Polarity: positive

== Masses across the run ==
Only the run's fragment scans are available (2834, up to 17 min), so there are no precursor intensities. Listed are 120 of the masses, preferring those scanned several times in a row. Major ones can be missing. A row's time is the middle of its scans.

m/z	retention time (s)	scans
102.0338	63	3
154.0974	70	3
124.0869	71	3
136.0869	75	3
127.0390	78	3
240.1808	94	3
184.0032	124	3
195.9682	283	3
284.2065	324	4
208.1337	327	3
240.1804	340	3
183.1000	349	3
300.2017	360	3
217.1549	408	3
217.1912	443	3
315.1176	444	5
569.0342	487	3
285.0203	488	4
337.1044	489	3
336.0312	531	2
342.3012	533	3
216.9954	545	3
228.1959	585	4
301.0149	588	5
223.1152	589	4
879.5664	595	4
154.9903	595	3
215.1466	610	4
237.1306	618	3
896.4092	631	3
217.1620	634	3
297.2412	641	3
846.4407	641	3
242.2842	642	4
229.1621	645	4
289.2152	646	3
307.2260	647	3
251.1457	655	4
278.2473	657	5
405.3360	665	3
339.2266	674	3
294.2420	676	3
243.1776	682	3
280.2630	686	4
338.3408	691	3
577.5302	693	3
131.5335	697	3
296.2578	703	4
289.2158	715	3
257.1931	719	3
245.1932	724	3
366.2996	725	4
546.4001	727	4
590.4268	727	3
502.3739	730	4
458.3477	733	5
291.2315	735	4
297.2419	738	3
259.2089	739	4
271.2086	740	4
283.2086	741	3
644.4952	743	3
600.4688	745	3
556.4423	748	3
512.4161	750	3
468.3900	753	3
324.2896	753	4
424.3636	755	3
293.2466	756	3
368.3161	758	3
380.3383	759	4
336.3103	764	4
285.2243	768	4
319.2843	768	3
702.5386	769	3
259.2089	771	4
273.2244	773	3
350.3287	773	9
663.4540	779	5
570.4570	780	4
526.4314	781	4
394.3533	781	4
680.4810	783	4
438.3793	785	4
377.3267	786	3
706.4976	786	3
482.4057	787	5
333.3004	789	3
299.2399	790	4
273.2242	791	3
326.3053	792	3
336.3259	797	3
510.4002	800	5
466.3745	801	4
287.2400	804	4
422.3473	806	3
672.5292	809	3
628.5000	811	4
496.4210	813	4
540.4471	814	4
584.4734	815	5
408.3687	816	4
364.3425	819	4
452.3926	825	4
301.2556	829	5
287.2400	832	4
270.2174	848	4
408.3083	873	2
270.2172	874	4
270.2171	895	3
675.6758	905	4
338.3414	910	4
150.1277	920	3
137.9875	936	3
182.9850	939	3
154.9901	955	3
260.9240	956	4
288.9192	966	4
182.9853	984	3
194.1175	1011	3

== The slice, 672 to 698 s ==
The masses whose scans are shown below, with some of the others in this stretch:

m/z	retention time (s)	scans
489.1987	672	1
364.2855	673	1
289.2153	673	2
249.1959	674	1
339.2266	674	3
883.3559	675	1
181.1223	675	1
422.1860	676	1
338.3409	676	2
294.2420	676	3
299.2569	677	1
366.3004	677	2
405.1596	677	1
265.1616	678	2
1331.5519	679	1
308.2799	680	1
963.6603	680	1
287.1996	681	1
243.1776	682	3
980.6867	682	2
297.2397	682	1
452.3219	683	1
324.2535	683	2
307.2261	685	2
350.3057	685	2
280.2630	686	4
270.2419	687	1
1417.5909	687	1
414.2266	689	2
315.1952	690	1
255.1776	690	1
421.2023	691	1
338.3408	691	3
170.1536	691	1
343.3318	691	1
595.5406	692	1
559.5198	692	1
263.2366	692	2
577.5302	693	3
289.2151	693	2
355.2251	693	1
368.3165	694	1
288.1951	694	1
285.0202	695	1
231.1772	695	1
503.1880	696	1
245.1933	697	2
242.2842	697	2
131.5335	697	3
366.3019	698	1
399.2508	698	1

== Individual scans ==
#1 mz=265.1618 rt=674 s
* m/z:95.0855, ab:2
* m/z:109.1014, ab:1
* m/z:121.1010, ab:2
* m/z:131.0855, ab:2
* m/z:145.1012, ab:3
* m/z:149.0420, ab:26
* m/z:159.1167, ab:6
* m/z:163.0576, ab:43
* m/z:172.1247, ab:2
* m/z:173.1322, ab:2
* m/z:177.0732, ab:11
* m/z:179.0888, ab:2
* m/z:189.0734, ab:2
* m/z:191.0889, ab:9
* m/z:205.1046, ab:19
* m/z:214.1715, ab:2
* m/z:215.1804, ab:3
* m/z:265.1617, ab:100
Best ion formula, uncertain: C16H25OS+. (p = 0.89).
Peak assignments: 265.1617 = C16H25OS+ (precursor) | 215.1804 = C16H23+ | 205.1046 = C13H17S+ | 191.0889 = C12H15S+ | 179.0888 = C11H15S+ | 177.0732 = C11H13S+ | 173.1322 = C13H17+ | 163.0576 = C10H11S+ | 159.1167 = C12H15+ | 149.0420 = C9H9S+ | 145.1012 = C11H13+ | 95.0855 = C7H11+

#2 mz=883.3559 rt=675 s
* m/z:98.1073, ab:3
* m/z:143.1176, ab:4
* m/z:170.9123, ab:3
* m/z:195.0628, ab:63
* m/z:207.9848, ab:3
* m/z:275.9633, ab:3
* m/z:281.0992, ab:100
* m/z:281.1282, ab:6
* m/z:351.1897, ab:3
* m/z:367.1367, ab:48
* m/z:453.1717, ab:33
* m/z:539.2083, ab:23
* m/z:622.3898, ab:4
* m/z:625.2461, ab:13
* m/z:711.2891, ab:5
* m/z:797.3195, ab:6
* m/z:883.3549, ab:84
C40H60NaO20+; most likely C40H60O20 as [M+Na]+. No structure assigned. (p = 0.86).
Peak assignments: 883.3549 = C40H60NaO20+ (precursor) | 711.2891 = C34H47O16+ | 539.2083 = C24H36NaO12+ | 281.0992 = C12H18NaO6+ | 195.0628 = C8H12NaO4+
Ranked candidates for C40H60O20 [M+Na]+: 0.17 CC1CC(=O)OC(C)CC(=O)OC(C)CC(=O)OC(C)CC(=O)OC(C)CC(=O)OC(C)CC(=O)OC(C)CC(=O)OC(C)CC(=O)OC(C)CC(=O)OC(C)CC(=O)O1 (in silico) | 0.83 something else

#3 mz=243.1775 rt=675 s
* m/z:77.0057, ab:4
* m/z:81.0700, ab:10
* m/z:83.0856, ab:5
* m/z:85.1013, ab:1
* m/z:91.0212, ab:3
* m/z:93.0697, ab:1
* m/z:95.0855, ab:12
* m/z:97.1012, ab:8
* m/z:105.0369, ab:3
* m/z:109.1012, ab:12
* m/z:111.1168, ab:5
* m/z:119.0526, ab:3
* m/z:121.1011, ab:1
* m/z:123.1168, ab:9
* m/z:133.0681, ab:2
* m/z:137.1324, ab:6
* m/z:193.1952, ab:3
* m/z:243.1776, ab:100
C14H27OS+; most likely C14H26OS as [M+H]+. No structure assigned. (p = 0.79).
Peak assignments: 243.1776 = C14H27OS+ (precursor) | 193.1952 = C14H25+ | 137.1324 = C10H17+ | 133.0681 = C6H13OS+ | 123.1168 = C9H15+ | 121.1011 = C9H13+ | 119.0526 = C5H11OS+ | 111.1168 = C8H15+ | 109.1012 = C8H13+ | 105.0369 = C4H9OS+ | 97.1012 = C7H13+ | 95.0855 = C7H11+ | 93.0697 = C7H9+ | 91.0212 = C3H7OS+ | 85.1013 = C6H13+ | 83.0856 = C6H11+ | 81.0700 = C6H9+ | 77.0057 = C2H5OS+

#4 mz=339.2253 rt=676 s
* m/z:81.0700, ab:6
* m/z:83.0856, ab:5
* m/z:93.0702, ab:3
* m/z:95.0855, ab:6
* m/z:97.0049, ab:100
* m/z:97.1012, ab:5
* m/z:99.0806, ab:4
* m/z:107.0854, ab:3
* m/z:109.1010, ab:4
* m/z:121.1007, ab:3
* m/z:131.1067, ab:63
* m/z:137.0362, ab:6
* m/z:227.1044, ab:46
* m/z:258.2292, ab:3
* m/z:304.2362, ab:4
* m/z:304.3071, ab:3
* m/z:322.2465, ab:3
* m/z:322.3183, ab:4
Small ions: 95.0855 C7H11+, 81.0700 C6H9+. Formula: undetermined. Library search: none.

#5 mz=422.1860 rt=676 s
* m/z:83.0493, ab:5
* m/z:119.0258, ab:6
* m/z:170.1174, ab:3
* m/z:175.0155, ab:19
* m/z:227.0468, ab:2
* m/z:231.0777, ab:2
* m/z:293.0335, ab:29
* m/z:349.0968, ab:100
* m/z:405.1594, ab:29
Losses from the precursor: NH3 to 405.1594. Formula: undetermined. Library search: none.

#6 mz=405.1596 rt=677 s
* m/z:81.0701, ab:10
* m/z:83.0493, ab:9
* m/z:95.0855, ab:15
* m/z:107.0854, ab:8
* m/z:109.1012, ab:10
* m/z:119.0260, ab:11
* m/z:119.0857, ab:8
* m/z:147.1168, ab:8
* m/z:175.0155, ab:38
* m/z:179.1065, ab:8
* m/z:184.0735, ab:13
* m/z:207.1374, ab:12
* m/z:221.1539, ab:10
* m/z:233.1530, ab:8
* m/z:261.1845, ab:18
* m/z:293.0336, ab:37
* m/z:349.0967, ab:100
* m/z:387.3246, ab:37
Losses from the precursor: C4H8 to 349.0967. Small ions: 147.1168 C11H15+, 119.0857 C9H11+, 109.1012 C8H13+, 107.0854 C8H11+, 95.0855 C7H11+, 81.0701 C6H9+. Formula: undetermined. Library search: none.

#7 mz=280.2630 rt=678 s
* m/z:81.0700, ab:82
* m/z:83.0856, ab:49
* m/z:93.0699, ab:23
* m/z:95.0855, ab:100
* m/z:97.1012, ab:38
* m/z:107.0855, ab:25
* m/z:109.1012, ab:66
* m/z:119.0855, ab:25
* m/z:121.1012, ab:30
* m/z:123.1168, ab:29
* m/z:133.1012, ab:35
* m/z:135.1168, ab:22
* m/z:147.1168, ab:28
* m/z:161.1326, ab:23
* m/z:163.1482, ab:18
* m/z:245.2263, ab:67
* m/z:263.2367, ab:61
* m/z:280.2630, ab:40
Ion formula C18H34NO+; adduct and structure open. (p = 0.99). Likely class: Fatty Acyls.
Peak assignments: 280.2630 = C18H34NO+ (precursor) | 263.2367 = C18H31O+ | 245.2263 = C18H29+ | 163.1482 = C12H19+ | 147.1168 = C11H15+ | 135.1168 = C10H15+ | 133.1012 = C10H13+ | 123.1168 = C9H15+ | 121.1012 = C9H13+ | 119.0855 = C9H11+ | 109.1012 = C8H13+ | 107.0855 = C8H11+ | 97.1012 = C7H13+ | 95.0855 = C7H11+ | 93.0699 = C7H9+ | 83.0856 = C6H11+ | 81.0700 = C6H9+

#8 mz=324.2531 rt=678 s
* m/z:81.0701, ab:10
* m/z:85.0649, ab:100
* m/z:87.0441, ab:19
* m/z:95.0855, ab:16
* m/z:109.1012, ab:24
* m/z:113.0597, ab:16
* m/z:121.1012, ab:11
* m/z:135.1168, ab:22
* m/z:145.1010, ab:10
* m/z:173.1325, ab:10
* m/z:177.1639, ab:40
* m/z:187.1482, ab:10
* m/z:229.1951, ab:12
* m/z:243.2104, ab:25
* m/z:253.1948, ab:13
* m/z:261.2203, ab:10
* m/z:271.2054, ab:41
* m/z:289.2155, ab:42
C19H34NO3+; most likely C19H30O3 as [M+NH4]+. No structure assigned. (p = 0.95).
Peak assignments: 289.2155 = C19H29O2+ | 271.2054 = C19H27O+ | 261.2203 = C18H29O+ | 253.1948 = C19H25+ | 243.2104 = C18H27+ | 229.1951 = C17H25+ | 177.1639 = C13H21+ | 173.1325 = C13H17+ | 145.1010 = C11H13+ | 135.1168 = C10H15+ | 121.1012 = C9H13+ | 113.0597 = C6H9O2+ | 109.1012 = C8H13+ | 95.0855 = C7H11+ | 87.0441 = C4H7O2+ | 85.0649 = C5H9O+ | 81.0701 = C6H9+

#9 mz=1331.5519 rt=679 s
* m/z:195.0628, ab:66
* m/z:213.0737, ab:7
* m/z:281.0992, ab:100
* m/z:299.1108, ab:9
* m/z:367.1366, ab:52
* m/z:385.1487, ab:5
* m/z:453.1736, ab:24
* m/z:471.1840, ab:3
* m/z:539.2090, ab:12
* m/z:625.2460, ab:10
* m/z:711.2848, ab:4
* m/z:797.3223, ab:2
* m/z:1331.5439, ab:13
C60H92NaO31+; most likely C60H92O31 as [M+Na]+. No structure assigned. (p = 0.89).
Peak assignments: 1331.5439 = C60H92NaO31+ (precursor) | 281.0992 = C12H18NaO6+ | 213.0737 = C8H14NaO5+ | 195.0628 = C8H12NaO4+
Ranked candidates for C60H92O31 [M+Na]+: 0.19 CC(O)CC(=O)OC(C)CC(=O)OC(C)CC(=O)OC(C)CC(=O)OC(C)CC(=O)OC(C)CC(=O)OC(C)CC(=O)OC(C)CC(=O)OC(C)CC(=O)OC(C)CC(=O)OC(C)CC(=O)OC(C)CC(=O)OC(C)CC(=O)OC(C)CC(=O)OC(C)CC(=O)O (in silico) | 0.81 something else

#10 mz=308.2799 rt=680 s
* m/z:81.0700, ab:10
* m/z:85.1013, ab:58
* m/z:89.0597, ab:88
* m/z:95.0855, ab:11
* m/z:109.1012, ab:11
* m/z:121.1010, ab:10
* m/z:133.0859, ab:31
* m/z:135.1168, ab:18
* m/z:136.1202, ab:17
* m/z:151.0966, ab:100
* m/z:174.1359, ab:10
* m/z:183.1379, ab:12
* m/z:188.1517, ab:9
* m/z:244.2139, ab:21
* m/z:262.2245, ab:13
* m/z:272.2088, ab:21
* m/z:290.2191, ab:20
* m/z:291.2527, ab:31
C16H38NO4+; most likely C16H34O4 as [M+NH4]+. No structure assigned. This scan alone may not settle the call. (p = 0.81).
Peak assignments: 291.2527 = C16H35O4+ | 151.0966 = C6H15O4+ | 135.1168 = C10H15+ | 121.1010 = C9H13+ | 109.1012 = C8H13+ | 95.0855 = C7H11+ | 85.1013 = C6H13+ | 81.0700 = C6H9+
Ranked candidates for C16H34O4 [M+NH4]+: 0.14 2-[2-(2-decoxyethoxy)ethoxy]ethanol, CCCCCCCCCCOCCOCCOCCO | 0.07 2-[2-[2-(8-methylnonoxy)ethoxy]ethoxy]ethanol, CC(C)CCCCCCCOCCOCCOCCO | 0.03 2-[2-[2-(2-methylnonoxy)ethoxy]ethoxy]ethanol, CCCCCCCC(C)COCCOCCOCCO | 0.03 2-[2-[2-(3-methylnonoxy)ethoxy]ethoxy]ethanol, CCCCCCC(C)CCOCCOCCOCCO | 0.73 something else

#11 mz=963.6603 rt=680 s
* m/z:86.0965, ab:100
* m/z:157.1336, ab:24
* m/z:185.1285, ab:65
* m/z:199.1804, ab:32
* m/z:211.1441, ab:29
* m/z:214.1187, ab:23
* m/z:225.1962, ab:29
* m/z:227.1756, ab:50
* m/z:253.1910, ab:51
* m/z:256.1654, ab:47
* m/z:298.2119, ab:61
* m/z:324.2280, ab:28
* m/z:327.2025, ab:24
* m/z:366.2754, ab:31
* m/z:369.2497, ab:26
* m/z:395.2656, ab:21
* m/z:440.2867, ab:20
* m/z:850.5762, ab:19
Small ions: 86.0965 C5H12N+. Formula: undetermined. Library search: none.

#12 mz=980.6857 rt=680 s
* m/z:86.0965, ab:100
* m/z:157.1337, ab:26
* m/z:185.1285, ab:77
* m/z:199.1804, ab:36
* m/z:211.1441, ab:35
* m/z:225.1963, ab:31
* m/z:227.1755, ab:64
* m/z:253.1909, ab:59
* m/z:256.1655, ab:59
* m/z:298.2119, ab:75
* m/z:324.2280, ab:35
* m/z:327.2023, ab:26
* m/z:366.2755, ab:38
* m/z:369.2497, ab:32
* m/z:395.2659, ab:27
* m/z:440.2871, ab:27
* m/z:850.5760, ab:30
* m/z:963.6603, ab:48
Losses from the precursor: NH3 to 963.6603. Small ions: 86.0965 C5H12N+. Formula: undetermined. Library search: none.

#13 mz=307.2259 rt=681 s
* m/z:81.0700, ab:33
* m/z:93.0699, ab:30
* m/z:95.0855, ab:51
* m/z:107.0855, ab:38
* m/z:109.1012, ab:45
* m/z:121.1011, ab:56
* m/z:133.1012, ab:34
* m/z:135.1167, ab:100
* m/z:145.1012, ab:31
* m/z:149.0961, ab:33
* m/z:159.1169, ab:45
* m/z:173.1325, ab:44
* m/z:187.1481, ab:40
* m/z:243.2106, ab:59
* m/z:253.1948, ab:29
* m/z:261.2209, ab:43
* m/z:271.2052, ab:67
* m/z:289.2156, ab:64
Elutes with scan 8, and the two masses fit one molecule, C19H30O3, as [M+NH4]+ there and [M+H]+ here. The ion is then C19H31O3+.
Peak assignments: 289.2156 = C19H29O2+ | 271.2052 = C19H27O+ | 261.2209 = C18H29O+ | 253.1948 = C19H25+ | 243.2106 = C18H27+ | 187.1481 = C14H19+ | 173.1325 = C13H17+ | 159.1169 = C12H15+ | 149.0961 = C10H13O+ | 145.1012 = C11H13+ | 135.1167 = C10H15+ | 133.1012 = C10H13+ | 121.1011 = C9H13+ | 109.1012 = C8H13+ | 107.0855 = C8H11+ | 95.0855 = C7H11+ | 93.0699 = C7H9+ | 81.0700 = C6H9+

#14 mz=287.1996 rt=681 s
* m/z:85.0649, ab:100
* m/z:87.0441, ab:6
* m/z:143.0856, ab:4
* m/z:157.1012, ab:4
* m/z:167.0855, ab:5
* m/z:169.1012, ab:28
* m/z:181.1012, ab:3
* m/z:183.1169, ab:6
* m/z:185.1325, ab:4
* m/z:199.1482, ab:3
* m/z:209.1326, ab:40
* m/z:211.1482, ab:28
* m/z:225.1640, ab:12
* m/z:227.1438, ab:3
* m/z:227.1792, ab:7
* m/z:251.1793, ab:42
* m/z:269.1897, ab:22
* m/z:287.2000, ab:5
Ion formula C19H27O2+; adduct and structure open. (p = 0.99).
Peak assignments: 287.2000 = C19H27O2+ (precursor) | 269.1897 = C19H25O+ | 251.1793 = C19H23+ | 227.1792 = C17H23+ | 225.1640 = C17H21+ | 211.1482 = C16H19+ | 209.1326 = C16H17+ | 185.1325 = C14H17+ | 183.1169 = C14H15+ | 169.1012 = C13H13+ | 143.0856 = C11H11+ | 87.0441 = C4H7O2+ | 85.0649 = C5H9O+

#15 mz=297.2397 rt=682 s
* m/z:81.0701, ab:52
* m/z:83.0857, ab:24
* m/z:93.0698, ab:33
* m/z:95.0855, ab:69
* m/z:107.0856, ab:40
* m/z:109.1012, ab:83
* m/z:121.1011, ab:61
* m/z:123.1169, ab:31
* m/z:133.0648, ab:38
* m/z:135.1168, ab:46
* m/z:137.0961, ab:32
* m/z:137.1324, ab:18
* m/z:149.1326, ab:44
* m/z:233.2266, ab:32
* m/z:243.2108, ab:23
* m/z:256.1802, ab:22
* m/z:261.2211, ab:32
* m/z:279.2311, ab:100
Ion formula C18H33O3+; adduct and structure open. (p = 1.00).
Peak assignments: 279.2311 = C18H31O2+ | 261.2211 = C18H29O+ | 243.2108 = C18H27+ | 233.2266 = C17H29+ | 149.1326 = C11H17+ | 137.1324 = C10H17+ | 137.0961 = C9H13O+ | 135.1168 = C10H15+ | 133.0648 = C9H9O+ | 123.1169 = C9H15+ | 121.1011 = C9H13+ | 109.1012 = C8H13+ | 107.0856 = C8H11+ | 95.0855 = C7H11+ | 93.0698 = C7H9+ | 83.0857 = C6H11+ | 81.0701 = C6H9+

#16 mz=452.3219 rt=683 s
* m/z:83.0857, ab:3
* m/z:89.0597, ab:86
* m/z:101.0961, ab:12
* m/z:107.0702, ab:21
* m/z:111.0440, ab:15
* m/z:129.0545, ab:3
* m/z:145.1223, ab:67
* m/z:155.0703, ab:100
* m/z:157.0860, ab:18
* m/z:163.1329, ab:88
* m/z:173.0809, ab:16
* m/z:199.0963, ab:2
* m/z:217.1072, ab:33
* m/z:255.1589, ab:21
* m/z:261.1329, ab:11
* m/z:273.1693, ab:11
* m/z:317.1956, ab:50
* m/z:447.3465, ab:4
Tentatively Bis[2-(2-butoxyethoxy)ethyl] hexandioate, CCCCOCCOCCOC(=O)CCCCC(=O)OCCOCCOCCCC (C22H42O8, [M+NH4]+). (p = 0.65).
Peak assignments: 217.1072 = C10H17O5+ | 173.0809 = C8H13O4+ | 163.1329 = C8H19O3+ | 157.0860 = C8H13O3+ | 155.0703 = C8H11O3+ | 145.1223 = C8H17O2+ | 111.0440 = C6H7O2+ | 107.0702 = C4H11O3+ | 101.0961 = C6H13O+ | 89.0597 = C4H9O2+
Ranked candidates for C22H42O8 [M+NH4]+: 0.65 Bis[2-(2-butoxyethoxy)ethyl] hexandioate, CCCCOCCOCCOC(=O)CCCCC(=O)OCCOCCOCCCC | 0.05 bis[2-[2-(2-methylpropoxy)ethoxy]ethyl] hexanedioate, CC(C)COCCOCCOC(=O)CCCCC(=O)OCCOCCOCC(C)C | 0.30 something else

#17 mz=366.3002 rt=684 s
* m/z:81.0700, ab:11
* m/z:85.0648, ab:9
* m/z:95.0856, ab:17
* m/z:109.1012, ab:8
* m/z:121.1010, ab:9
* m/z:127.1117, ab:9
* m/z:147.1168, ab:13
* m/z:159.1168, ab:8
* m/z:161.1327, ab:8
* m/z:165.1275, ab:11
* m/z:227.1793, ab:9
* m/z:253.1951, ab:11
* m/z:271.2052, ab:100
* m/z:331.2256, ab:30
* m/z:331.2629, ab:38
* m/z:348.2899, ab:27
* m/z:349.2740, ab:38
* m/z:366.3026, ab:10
Ion formula C22H40NO3+; adduct and structure open. (p = 1.00).
Peak assignments: 366.3026 = C22H40NO3+ (precursor) | 349.2740 = C22H37O3+ | 348.2899 = C22H38NO2+ | 331.2629 = C22H35O2+ | 271.2052 = C19H27O+ | 253.1951 = C19H25+ | 165.1275 = C11H17O+ | 161.1327 = C12H17+ | 159.1168 = C12H15+ | 147.1168 = C11H15+ | 127.1117 = C8H15O+ | 121.1010 = C9H13+ | 109.1012 = C8H13+ | 95.0856 = C7H11+ | 85.0648 = C5H9O+ | 81.0700 = C6H9+

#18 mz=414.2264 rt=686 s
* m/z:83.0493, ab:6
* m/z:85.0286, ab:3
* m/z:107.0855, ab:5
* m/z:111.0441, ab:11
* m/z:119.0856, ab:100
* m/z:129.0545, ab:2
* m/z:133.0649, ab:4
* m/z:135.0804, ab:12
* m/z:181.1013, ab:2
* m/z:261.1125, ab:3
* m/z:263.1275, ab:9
Ion formula C24H32NO5+; adduct and structure open. (p = 0.96).
Peak assignments: 263.1275 = C15H19O4+ | 135.0804 = C9H11O+ | 133.0649 = C9H9O+ | 119.0856 = C9H11+ | 111.0441 = C6H7O2+ | 107.0855 = C8H11+ | 83.0493 = C5H7O+

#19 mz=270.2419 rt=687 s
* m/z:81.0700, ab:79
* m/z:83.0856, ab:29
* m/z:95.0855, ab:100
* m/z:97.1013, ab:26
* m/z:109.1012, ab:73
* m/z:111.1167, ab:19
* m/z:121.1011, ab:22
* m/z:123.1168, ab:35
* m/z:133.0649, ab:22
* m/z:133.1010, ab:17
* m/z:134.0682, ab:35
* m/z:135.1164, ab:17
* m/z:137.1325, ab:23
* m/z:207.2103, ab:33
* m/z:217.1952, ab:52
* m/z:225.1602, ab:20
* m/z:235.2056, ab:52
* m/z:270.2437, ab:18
Ion formula C16H32NO2+; adduct and structure open. (p = 0.99).
Peak assignments: 270.2437 = C16H32NO2+ (precursor) | 235.2056 = C16H27O+ | 217.1952 = C16H25+ | 207.2103 = C15H27+ | 137.1325 = C10H17+ | 135.1164 = C10H15+ | 133.1010 = C10H13+ | 123.1168 = C9H15+ | 121.1011 = C9H13+ | 111.1167 = C8H15+ | 109.1012 = C8H13+ | 97.1013 = C7H13+ | 95.0855 = C7H11+ | 83.0856 = C6H11+ | 81.0700 = C6H9+

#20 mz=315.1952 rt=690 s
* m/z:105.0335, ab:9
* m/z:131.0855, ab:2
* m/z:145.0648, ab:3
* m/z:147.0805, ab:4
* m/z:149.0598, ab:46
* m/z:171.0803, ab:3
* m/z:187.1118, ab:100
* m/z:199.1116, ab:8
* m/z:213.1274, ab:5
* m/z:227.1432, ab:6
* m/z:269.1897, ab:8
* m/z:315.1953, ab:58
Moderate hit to 1,4a-dimethyl-9-oxo-7-propan-2-yl-3,4,10,10a-tetrahydro-2H-phenanthrene-1-carboxylic acid, CC(C)c1ccc2c(c1)C(=O)CC1C(C)(C(=O)O)CCCC21C; C20H26O3 as [M+H]+. The formula is firmer than the structure.
Peak assignments: 315.1953 = C20H27O3+ (precursor) | 269.1897 = C19H25O+ | 227.1432 = C16H19O+ | 213.1274 = C15H17O+ | 199.1116 = C14H15O+ | 187.1118 = C13H15O+ | 171.0803 = C12H11O+ | 147.0805 = C10H11O+ | 145.0648 = C10H9O+ | 131.0855 = C10H11+

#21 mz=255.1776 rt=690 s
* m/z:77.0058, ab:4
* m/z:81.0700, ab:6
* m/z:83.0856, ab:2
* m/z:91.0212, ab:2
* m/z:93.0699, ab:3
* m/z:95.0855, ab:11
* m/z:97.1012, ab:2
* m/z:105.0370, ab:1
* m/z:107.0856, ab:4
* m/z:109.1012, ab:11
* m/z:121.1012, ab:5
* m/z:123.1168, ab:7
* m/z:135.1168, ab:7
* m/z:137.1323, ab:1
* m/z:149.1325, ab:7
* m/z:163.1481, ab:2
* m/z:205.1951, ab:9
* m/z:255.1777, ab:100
Best ion formula, uncertain: C15H27OS+. (p = 0.76).
Peak assignments: 255.1777 = C15H27OS+ (precursor) | 205.1951 = C15H25+ | 163.1481 = C12H19+ | 149.1325 = C11H17+ | 137.1323 = C10H17+ | 135.1168 = C10H15+ | 123.1168 = C9H15+ | 121.1012 = C9H13+ | 109.1012 = C8H13+ | 107.0856 = C8H11+ | 105.0370 = C4H9OS+ | 97.1012 = C7H13+ | 95.0855 = C7H11+ | 93.0699 = C7H9+ | 91.0212 = C3H7OS+ | 83.0856 = C6H11+ | 81.0700 = C6H9+ | 77.0058 = C2H5OS+

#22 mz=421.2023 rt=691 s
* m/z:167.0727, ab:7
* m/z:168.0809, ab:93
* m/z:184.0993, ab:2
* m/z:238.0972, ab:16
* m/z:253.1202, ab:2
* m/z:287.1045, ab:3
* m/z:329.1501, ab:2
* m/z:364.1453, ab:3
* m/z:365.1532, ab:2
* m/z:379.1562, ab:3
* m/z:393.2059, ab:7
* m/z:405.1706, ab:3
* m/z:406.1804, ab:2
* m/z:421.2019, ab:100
C27H25N4O+; most likely C27H24N4O as [M+H]+. No structure assigned. (p = 0.87).
Peak assignments: 421.2019 = C27H25N4O+ (precursor) | 393.2059 = C26H25N4+ | 238.0972 = C14H12N3O+ | 168.0809 = C12H10N+

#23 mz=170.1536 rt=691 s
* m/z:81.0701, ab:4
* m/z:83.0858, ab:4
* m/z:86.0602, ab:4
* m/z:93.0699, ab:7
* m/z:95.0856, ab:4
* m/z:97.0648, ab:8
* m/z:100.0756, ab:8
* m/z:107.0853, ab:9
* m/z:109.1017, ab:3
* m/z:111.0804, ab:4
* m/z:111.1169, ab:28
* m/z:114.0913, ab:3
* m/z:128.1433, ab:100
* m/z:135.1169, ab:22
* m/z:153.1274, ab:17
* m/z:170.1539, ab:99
C10H20NO+; most likely C10H19NO as [M+H]+. No structure assigned. (p = 0.81).
Peak assignments: 170.1539 = C10H20NO+ (precursor) | 153.1274 = C10H17O+ | 135.1169 = C10H15+ | 128.1433 = C8H18N+ | 111.1169 = C8H15+ | 107.0853 = C8H11+ | 100.0756 = C5H10NO+ | 97.0648 = C6H9O+ | 93.0699 = C7H9+ | 83.0858 = C6H11+

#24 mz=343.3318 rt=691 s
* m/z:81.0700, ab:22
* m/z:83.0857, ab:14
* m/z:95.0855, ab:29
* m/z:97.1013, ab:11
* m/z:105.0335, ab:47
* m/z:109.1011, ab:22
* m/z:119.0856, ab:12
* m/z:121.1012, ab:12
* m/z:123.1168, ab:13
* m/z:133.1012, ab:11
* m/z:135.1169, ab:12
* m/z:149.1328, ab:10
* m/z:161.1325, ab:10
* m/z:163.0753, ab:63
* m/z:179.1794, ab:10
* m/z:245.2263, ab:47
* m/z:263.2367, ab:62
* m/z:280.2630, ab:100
Small ions: 135.1169 C10H15+, 133.1012 C10H13+, 123.1168 C9H15+, 121.1012 C9H13+, 119.0856 C9H11+, 109.1011 C8H13+, 97.1013 C7H13+, 95.0855 C7H11+, 83.0857 C6H11+, 81.0700 C6H9+. Ranked ion formulas (unconfirmed): C20H43N2O2+, score 0.26. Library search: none.

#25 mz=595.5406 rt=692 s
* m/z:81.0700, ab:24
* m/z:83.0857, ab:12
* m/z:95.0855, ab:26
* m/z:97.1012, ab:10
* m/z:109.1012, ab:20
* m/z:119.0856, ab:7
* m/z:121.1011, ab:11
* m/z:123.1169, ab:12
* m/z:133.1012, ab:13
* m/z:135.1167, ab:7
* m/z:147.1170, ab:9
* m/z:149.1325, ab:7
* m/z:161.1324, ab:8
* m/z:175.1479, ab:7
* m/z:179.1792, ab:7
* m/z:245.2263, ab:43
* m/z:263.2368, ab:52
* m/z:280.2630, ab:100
Best ion formula, uncertain: C36H71N2O4+. (p = 0.65).
Peak assignments: 280.2630 = C18H34NO+ | 263.2368 = C18H31O+ | 245.2263 = C18H29+ | 179.1792 = C13H23+ | 175.1479 = C13H19+ | 161.1324 = C12H17+ | 149.1325 = C11H17+ | 147.1170 = C11H15+ | 135.1167 = C10H15+ | 133.1012 = C10H13+ | 123.1169 = C9H15+ | 121.1011 = C9H13+ | 119.0856 = C9H11+ | 109.1012 = C8H13+ | 97.1012 = C7H13+ | 95.0855 = C7H11+ | 83.0857 = C6H11+ | 81.0700 = C6H9+

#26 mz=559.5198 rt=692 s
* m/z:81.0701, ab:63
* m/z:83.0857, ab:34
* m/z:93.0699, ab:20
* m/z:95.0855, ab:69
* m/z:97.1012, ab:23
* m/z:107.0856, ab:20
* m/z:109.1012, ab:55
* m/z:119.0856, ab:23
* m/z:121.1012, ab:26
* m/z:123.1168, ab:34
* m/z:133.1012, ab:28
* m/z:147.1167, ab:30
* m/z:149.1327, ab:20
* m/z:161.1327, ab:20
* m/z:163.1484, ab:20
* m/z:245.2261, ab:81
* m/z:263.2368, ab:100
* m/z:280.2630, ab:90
Ion formula C36H67N2O2+; adduct and structure open. (p = 0.99).
Peak assignments: 280.2630 = C18H34NO+ | 263.2368 = C18H31O+ | 245.2261 = C18H29+ | 163.1484 = C12H19+ | 161.1327 = C12H17+ | 149.1327 = C11H17+ | 147.1167 = C11H15+ | 133.1012 = C10H13+ | 123.1168 = C9H15+ | 121.1012 = C9H13+ | 119.0856 = C9H11+ | 109.1012 = C8H13+ | 107.0856 = C8H11+ | 97.1012 = C7H13+ | 95.0855 = C7H11+ | 93.0699 = C7H9+ | 83.0857 = C6H11+ | 81.0701 = C6H9+

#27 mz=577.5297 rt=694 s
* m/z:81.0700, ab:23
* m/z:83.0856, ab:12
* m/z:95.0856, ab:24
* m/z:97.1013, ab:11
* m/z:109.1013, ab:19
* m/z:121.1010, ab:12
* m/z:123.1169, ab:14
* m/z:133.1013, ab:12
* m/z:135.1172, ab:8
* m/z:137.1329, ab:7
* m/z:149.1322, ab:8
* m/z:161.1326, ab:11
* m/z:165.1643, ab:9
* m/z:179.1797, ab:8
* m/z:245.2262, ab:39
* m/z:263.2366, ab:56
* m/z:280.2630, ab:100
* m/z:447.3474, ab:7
Best ion formula, uncertain: C36H69N2O3+. (p = 0.54).
Peak assignments: 280.2630 = C18H34NO+ | 263.2366 = C18H31O+ | 245.2262 = C18H29+ | 179.1797 = C13H23+ | 165.1643 = C12H21+ | 161.1326 = C12H17+ | 149.1322 = C11H17+ | 137.1329 = C10H17+ | 135.1172 = C10H15+ | 133.1013 = C10H13+ | 123.1169 = C9H15+ | 121.1010 = C9H13+ | 109.1013 = C8H13+ | 97.1013 = C7H13+ | 95.0856 = C7H11+ | 83.0856 = C6H11+ | 81.0700 = C6H9+

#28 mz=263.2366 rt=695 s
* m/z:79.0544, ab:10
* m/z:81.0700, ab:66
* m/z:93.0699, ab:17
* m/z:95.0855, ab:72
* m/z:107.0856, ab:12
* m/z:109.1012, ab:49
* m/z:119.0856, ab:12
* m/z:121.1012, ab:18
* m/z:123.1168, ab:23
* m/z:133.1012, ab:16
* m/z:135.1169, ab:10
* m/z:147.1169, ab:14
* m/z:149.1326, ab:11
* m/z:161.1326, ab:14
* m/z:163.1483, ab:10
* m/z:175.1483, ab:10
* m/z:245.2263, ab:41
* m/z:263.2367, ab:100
Ion formula C18H31O+; adduct and structure open. (p = 1.00). Likely class: Fatty Acyls.
Peak assignments: 263.2367 = C18H31O+ (precursor) | 245.2263 = C18H29+ | 175.1483 = C13H19+ | 163.1483 = C12H19+ | 161.1326 = C12H17+ | 149.1326 = C11H17+ | 147.1169 = C11H15+ | 135.1169 = C10H15+ | 133.1012 = C10H13+ | 123.1168 = C9H15+ | 121.1012 = C9H13+ | 119.0856 = C9H11+ | 109.1012 = C8H13+ | 107.0856 = C8H11+ | 95.0855 = C7H11+ | 93.0699 = C7H9+ | 81.0700 = C6H9+ | 79.0544 = C6H7+

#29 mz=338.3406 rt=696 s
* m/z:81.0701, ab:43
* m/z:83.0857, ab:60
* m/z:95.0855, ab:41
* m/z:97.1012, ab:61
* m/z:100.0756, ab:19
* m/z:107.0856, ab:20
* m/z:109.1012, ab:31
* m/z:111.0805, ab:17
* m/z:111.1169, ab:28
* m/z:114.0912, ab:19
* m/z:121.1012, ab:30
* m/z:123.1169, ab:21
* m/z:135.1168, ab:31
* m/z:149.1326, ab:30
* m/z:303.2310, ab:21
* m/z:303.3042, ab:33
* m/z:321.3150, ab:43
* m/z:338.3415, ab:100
C22H44NO+; most likely C22H43NO as [M+H]+. No structure assigned. (p = 0.98). Likely class: Fatty Acyls.
Peak assignments: 338.3415 = C22H44NO+ (precursor) | 321.3150 = C22H41O+ | 303.3042 = C22H39+ | 149.1326 = C11H17+ | 135.1168 = C10H15+ | 123.1169 = C9H15+ | 121.1012 = C9H13+ | 114.0912 = C6H12NO+ | 111.1169 = C8H15+ | 111.0805 = C7H11O+ | 109.1012 = C8H13+ | 107.0856 = C8H11+ | 100.0756 = C5H10NO+ | 97.1012 = C7H13+ | 95.0855 = C7H11+ | 83.0857 = C6H11+ | 81.0701 = C6H9+

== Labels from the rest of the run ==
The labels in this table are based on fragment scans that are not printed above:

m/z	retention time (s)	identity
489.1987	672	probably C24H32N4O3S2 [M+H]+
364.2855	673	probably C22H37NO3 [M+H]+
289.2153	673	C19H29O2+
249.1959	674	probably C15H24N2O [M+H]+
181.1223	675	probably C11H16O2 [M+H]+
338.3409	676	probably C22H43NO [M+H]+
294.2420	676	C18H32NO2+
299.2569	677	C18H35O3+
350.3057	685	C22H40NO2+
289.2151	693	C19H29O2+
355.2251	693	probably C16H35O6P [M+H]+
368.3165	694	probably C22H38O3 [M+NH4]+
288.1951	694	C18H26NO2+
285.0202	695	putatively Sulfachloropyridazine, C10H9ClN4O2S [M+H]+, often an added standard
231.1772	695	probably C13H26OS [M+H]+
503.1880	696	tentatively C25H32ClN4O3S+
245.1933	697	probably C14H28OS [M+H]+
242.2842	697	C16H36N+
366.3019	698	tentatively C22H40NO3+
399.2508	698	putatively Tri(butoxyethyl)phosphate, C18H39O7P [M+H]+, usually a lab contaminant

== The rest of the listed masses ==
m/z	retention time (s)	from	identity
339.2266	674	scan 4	unassigned
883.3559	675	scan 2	probably C40H60O20 [M+Na]+
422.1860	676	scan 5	unassigned
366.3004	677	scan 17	C22H40NO3+
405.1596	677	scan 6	unassigned
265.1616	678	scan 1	tentatively C16H25OS+
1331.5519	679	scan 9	probably C60H92O31 [M+Na]+
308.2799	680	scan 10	probably C16H34O4 [M+NH4]+
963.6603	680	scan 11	unassigned
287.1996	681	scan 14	C19H27O2+
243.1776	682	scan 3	probably C14H26OS [M+H]+
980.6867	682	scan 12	unassigned
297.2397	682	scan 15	C18H33O3+
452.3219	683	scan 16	tentatively Bis[2-(2-butoxyethoxy)ethyl] hexandioate, C22H42O8 [M+NH4]+, usually a lab contaminant
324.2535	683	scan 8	probably C19H30O3 [M+NH4]+
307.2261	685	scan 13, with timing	probably [M+H]+ of the molecule that gives 324.2535 (C19H30O3)
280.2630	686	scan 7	C18H34NO+
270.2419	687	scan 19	C16H32NO2+
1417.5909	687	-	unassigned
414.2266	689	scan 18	C24H32NO5+
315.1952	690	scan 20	tentatively 1,4a-dimethyl-9-oxo-7-propan-2-yl-3,4,10,10a-tetrahydro-2H-phenanthrene-1-carboxylic acid or an isomer, C20H26O3 [M+H]+
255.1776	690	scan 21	tentatively C15H27OS+
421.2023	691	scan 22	probably C27H24N4O [M+H]+
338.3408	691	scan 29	probably C22H43NO [M+H]+
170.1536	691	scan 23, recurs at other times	probably C10H19NO [M+H]+ (perhaps background, or a peak's tail)
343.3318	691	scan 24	unassigned
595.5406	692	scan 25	tentatively C36H71N2O4+
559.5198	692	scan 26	C36H67N2O2+
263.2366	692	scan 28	C18H31O+
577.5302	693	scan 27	tentatively C36H69N2O3+
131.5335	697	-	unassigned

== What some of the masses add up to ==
- At 683 s, 2 masses probably come from one molecule, C19H30O3: 324.2535 [M+NH4]+ and 307.2261 [M+H]+.